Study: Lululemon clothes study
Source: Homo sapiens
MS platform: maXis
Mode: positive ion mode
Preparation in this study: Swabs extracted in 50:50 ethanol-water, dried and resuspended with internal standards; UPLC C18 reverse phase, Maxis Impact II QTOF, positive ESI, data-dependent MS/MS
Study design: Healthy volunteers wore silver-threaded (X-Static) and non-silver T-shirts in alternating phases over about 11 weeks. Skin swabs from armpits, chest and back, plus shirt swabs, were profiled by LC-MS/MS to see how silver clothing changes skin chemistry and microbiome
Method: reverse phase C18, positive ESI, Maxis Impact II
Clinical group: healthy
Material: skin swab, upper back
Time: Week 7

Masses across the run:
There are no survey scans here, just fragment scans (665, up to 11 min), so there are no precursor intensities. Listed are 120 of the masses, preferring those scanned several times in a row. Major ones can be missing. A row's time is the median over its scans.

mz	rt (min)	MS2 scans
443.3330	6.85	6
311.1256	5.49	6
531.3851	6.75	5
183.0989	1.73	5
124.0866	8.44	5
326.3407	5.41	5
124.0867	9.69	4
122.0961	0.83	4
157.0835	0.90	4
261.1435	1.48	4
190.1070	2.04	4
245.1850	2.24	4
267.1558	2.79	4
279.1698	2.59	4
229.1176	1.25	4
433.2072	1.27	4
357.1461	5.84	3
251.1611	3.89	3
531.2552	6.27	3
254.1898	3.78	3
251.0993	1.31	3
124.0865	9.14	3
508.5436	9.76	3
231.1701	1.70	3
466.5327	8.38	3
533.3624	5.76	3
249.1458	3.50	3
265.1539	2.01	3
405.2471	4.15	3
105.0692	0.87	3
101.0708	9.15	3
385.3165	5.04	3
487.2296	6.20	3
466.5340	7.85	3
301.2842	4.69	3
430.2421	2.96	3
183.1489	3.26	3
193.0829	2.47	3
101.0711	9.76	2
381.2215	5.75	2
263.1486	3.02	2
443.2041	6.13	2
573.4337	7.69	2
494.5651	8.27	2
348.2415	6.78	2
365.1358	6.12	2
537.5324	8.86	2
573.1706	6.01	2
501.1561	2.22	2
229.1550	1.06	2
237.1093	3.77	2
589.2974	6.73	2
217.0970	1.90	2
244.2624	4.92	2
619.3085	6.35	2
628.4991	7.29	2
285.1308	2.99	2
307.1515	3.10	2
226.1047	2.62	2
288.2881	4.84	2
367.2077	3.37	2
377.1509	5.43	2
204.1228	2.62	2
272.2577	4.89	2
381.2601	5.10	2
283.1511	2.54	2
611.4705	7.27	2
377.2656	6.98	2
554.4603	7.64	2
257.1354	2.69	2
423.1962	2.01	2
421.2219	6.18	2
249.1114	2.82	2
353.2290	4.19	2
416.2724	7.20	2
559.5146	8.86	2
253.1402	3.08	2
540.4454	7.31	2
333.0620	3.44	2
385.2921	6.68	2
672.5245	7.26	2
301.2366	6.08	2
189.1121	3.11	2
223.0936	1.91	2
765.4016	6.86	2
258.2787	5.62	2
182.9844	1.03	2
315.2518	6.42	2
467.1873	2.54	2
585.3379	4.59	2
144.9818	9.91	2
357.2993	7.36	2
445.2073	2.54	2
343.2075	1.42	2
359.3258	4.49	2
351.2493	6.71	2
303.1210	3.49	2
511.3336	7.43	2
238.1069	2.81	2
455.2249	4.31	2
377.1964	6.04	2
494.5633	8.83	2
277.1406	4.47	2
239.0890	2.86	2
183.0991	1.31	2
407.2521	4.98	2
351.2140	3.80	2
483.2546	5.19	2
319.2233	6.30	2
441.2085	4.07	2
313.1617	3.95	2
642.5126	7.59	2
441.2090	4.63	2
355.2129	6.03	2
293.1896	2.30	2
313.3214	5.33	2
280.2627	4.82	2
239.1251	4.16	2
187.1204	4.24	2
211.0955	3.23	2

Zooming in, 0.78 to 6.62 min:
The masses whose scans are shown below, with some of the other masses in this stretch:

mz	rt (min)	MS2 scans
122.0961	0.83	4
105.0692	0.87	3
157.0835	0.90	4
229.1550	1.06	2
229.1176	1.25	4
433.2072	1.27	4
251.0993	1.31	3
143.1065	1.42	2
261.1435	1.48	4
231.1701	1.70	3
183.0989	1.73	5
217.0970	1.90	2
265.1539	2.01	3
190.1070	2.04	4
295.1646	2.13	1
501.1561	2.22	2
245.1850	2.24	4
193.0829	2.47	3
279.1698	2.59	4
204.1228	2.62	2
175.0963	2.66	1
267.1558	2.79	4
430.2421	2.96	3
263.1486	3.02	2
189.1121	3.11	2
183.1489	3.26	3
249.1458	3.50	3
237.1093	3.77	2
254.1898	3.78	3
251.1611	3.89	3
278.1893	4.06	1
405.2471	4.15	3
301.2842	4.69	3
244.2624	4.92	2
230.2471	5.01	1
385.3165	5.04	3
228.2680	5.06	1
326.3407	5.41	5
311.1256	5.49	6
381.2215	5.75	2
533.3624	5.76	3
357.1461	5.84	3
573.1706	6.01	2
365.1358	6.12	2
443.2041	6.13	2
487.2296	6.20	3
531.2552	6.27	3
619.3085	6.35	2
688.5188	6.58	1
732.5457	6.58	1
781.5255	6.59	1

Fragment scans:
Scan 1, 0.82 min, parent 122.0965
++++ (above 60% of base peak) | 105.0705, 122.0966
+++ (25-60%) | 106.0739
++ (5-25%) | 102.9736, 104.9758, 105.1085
Ion formula C8H12N+; adduct and structure open. (p = 1.00)

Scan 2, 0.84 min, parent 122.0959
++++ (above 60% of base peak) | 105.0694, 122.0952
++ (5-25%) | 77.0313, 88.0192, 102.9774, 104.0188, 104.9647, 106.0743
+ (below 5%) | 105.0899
Ion formula C8H12N+; adduct and structure open. (p = 0.99)

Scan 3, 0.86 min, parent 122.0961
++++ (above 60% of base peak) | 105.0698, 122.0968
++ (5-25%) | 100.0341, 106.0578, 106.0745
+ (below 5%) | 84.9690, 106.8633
Ion formula C8H12N+; adduct and structure open. (p = 1.00) Class: Benzene and substituted derivatives.

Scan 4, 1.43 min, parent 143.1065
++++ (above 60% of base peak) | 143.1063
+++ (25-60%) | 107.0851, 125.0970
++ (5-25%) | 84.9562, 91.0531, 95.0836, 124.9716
Assigned product ions: 125.0970 C8H13O+, 107.0851 C8H11+, 91.0531 C7H7+. Likely formula C8H14O2 ([M+H]+, ion C8H15O2+). (p = 0.94).
Chance of each structure for C8H14O2 [M+H]+:
- 6-methyl-7,9-dioxabicyclo[4.2.1]nonane, CC12CCCCC(CO1)O2 0.14
- (4-methyl-7-oxabicyclo[2.2.1]heptan-1-yl)methanol, CC12CCC(CO)(CC1)O2 0.05
- 3-hydroxy-2,4,5-trimethylcyclopentan-1-one, CC1C(=O)C(C)C(O)C1C 0.04
- 4-prop-1-en-2-yloxan-2-ol, C=C(C)C1CCOC(O)C1 0.04
- other 0.73

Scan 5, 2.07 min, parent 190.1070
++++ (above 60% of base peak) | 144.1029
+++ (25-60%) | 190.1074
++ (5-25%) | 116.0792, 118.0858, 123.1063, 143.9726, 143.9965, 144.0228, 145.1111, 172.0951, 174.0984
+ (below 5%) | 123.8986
Peaks explained: 172.0951 C8H14NO3+, 144.1029 C7H14NO2+, 118.0858 C5H12NO2+. Ion formula C8H16NO4+; adduct and structure open. (p = 1.00) Class: Carboxylic acids and derivatives.

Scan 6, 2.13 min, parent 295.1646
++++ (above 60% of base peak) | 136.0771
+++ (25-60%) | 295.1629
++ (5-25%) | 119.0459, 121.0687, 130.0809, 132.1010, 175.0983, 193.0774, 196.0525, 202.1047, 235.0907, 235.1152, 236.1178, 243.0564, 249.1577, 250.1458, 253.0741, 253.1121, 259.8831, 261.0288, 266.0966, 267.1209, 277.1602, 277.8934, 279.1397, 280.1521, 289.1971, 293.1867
Assigned ions: 250.1458 C14H20NO3+, 193.0774 C13H9N2+, 175.0983 C8H15O4+, 136.0771 C8H10NO+, 132.1010 C6H14NO2+, 119.0459 C3H7N2O3+. Likely formula C15H22N2O4 ([M+H]+, ion C15H23N2O4+). (p = 0.92) Class: Carboxylic acids and derivatives.

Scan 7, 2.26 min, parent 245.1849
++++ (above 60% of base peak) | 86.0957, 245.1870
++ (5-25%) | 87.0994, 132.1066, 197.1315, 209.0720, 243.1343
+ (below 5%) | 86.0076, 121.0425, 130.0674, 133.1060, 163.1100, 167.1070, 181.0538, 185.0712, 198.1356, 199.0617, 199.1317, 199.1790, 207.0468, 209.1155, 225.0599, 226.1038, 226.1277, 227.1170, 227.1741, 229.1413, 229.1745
Peaks explained: 199.1790 C11H23N2O+, 167.1070 C10H15O2+, 163.1100 C11H15O+, 86.0957 C5H12N+. Likely formula C12H24N2O3 ([M+H]+, ion C12H25N2O3+). (p = 0.94). Class: Carboxylic acids and derivatives.
Chance of each structure for C12H24N2O3 [M+H]+:
- Leucylleucine, CC(C)CC(N)C(=O)NC(CC(C)C)C(=O)O 0.21
- H-Leu-Ile-OH, CCC(C)C(NC(=O)C(N)CC(C)C)C(=O)O 0.10
- other 0.69

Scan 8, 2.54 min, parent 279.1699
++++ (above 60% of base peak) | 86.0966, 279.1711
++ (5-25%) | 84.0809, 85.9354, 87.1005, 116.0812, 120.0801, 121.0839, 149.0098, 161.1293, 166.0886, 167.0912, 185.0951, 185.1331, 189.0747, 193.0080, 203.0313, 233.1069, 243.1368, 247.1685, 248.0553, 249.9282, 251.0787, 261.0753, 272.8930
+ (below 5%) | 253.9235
Fragments: 185.1331 C14H17+, 185.0951 C13H13O+, 161.1293 C7H17N2O2+, 120.0801 C8H10N+, 86.0966 C5H12N+, 84.0809 C5H10N+. Likely formula C15H22N2O3 ([M+H]+, ion C15H23N2O3+). (p = 0.92) Class: Carboxylic acids and derivatives.

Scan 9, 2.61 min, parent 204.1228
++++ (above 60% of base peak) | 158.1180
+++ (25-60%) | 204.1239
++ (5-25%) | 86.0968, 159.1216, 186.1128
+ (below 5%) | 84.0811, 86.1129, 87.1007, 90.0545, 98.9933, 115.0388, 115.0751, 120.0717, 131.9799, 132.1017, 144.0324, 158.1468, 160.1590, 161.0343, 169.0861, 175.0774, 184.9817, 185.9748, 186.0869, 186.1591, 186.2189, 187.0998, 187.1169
Fragments: 186.1128 C9H16NO3+, 158.1180 C8H16NO2+, 86.0968 C5H12N+. Ion formula C9H18NO4+; adduct and structure open. (p = 0.92) Class: Carboxylic acids and derivatives.

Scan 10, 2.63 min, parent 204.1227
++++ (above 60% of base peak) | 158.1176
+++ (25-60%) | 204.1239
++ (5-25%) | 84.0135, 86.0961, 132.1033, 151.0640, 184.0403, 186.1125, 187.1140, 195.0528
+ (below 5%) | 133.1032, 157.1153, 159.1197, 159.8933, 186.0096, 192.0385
Fragments: 186.1125 C9H16NO3+, 158.1176 C8H16NO2+. Ion formula C9H18NO4+; adduct and structure open. (p = 0.92) Class: Carboxylic acids and derivatives.

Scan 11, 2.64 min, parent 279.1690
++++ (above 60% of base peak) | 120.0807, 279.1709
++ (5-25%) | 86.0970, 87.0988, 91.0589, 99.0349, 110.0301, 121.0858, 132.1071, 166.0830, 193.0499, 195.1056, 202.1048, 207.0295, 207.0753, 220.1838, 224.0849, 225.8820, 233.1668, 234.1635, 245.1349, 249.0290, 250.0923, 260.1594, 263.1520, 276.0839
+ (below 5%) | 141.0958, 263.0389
Assigned ions: 233.1668 C14H21N2O+, 207.0753 C10H11N2O3+, 120.0807 C8H10N+, 86.0970 C5H12N+. Likely formula C15H22N2O3 ([M+H]+, ion C15H23N2O3+). (p = 0.92) Class: Carboxylic acids and derivatives.

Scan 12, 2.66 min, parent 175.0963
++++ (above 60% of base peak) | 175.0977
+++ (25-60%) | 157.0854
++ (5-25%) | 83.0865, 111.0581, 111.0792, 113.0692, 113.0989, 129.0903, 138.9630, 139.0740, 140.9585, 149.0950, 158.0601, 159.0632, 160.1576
Fragments: 157.0854 C8H13O3+, 139.0740 C8H11O2+, 129.0903 C7H13O2+, 111.0792 C7H11O+, 83.0865 C6H11+. Likely formula C8H14O4 ([M+H]+, ion C8H15O4+). (p = 0.93)

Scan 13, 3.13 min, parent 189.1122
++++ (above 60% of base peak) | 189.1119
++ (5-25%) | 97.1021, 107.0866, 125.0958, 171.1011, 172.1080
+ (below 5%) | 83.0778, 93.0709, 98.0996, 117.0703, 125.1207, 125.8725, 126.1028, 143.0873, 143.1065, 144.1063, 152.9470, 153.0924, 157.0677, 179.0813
Losses: H2O (water) to 171.1011. Tentative: Azelaic acid (C9H16O4, [M+H]+), O=C(O)CCCCCCCC(=O)O, or a close isomer. Shorthand FA 9:1;O2. Class: Fatty Acyls.

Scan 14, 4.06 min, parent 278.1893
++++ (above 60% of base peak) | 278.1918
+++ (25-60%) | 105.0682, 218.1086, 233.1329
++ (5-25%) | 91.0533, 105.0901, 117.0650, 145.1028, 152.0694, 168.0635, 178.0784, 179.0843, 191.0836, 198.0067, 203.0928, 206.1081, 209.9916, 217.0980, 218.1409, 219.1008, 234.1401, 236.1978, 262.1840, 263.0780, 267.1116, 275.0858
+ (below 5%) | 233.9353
Assigned product ions: 233.1329 C18H17+, 145.1028 C11H13+, 105.0682 C8H9+, 91.0533 C7H7+. Ion formula C20H24N+; adduct and structure open. (p = 0.98)

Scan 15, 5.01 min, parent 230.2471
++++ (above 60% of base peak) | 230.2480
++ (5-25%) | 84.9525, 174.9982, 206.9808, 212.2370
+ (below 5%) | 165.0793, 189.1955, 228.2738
Neutral losses: H2O to 212.2370. Best ion formula, uncertain: C14H32NO+.

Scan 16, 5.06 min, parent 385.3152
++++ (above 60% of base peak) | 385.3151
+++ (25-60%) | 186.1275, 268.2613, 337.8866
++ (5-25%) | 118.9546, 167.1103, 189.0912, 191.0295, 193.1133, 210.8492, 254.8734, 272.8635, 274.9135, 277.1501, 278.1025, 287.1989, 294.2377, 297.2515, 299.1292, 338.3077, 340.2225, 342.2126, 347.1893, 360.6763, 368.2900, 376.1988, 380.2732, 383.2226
Neutral losses: NH3 to 368.2900. Best ion formula, uncertain: C20H41N4O3+. This scan alone may not settle the call. Some main peaks are unassigned, so the spectrum may be mixed.

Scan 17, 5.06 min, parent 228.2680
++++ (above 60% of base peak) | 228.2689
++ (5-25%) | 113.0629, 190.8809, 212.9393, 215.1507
Best ion formula, uncertain: C15H34N+.

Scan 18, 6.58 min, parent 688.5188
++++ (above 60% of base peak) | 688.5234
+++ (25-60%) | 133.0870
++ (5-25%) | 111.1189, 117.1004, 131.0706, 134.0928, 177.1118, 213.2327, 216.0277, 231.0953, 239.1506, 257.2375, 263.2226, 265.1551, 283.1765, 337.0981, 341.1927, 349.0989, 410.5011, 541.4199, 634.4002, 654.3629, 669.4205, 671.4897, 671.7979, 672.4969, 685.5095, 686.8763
Neutral losses: NH3 to 671.4897. Best ion formula, uncertain: C34H74NO12+. This scan alone may not settle the call.

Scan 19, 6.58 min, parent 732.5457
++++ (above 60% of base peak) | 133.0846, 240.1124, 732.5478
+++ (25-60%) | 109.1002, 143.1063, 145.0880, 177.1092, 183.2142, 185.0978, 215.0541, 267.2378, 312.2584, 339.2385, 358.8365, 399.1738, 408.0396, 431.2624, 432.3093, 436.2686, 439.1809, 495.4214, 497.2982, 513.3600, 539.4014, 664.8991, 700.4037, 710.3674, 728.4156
Best ion formula, uncertain: C36H78NO13+. This scan alone may not settle the call.

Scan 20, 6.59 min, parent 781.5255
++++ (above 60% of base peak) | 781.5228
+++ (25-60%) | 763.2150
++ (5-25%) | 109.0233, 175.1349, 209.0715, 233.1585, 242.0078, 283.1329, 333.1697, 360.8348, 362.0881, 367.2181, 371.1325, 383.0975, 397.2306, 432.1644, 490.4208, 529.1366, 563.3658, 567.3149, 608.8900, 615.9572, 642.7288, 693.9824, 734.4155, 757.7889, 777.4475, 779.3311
Best ion formula, uncertain: C38H78NaO14+. Another ion of the same compound would help confirm this.

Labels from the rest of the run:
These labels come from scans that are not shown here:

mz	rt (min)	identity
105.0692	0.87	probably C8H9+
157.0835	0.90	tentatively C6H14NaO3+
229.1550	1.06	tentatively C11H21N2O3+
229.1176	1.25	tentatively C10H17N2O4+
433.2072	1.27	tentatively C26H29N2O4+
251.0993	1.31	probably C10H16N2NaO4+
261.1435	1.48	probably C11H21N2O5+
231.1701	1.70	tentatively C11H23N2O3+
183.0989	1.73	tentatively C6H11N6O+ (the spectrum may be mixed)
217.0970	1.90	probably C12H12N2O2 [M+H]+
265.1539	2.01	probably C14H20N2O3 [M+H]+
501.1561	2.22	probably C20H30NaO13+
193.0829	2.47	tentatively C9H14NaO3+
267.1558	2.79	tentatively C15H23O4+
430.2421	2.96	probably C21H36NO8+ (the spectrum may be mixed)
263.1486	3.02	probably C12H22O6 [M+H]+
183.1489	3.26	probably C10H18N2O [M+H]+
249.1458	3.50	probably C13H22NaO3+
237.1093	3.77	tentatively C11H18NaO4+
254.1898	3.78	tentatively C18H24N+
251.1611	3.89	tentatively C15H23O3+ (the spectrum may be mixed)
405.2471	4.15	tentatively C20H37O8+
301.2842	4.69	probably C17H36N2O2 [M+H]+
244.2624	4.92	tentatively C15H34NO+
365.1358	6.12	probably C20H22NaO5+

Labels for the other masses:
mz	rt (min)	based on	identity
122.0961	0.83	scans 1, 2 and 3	C8H12N+
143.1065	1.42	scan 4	probably C8H14O2 [M+H]+
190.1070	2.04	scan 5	C8H16NO4+
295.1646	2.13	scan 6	probably C15H22N2O4 [M+H]+
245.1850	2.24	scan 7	probably C12H24N2O3 [M+H]+
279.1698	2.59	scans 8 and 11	probably C15H22N2O3 [M+H]+
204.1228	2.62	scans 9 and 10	C9H18NO4+
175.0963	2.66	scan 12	probably C8H14O4 [M+H]+
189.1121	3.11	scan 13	tentatively Azelaic acid or an isomer, C9H16O4 [M+H]+
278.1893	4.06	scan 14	C20H24N+
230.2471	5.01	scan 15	tentatively C14H32NO+
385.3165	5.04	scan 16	tentatively C20H41N4O3+ (the spectrum may be mixed)
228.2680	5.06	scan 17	tentatively C15H34N+
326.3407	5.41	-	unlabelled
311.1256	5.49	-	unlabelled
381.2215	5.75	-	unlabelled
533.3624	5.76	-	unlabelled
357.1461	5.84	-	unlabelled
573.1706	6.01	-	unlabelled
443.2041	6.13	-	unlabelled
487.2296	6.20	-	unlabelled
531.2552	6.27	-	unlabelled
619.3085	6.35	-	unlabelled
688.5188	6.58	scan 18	tentatively C34H74NO12+
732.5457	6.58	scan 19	tentatively C36H78NO13+
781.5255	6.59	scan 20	tentatively C38H78NaO14+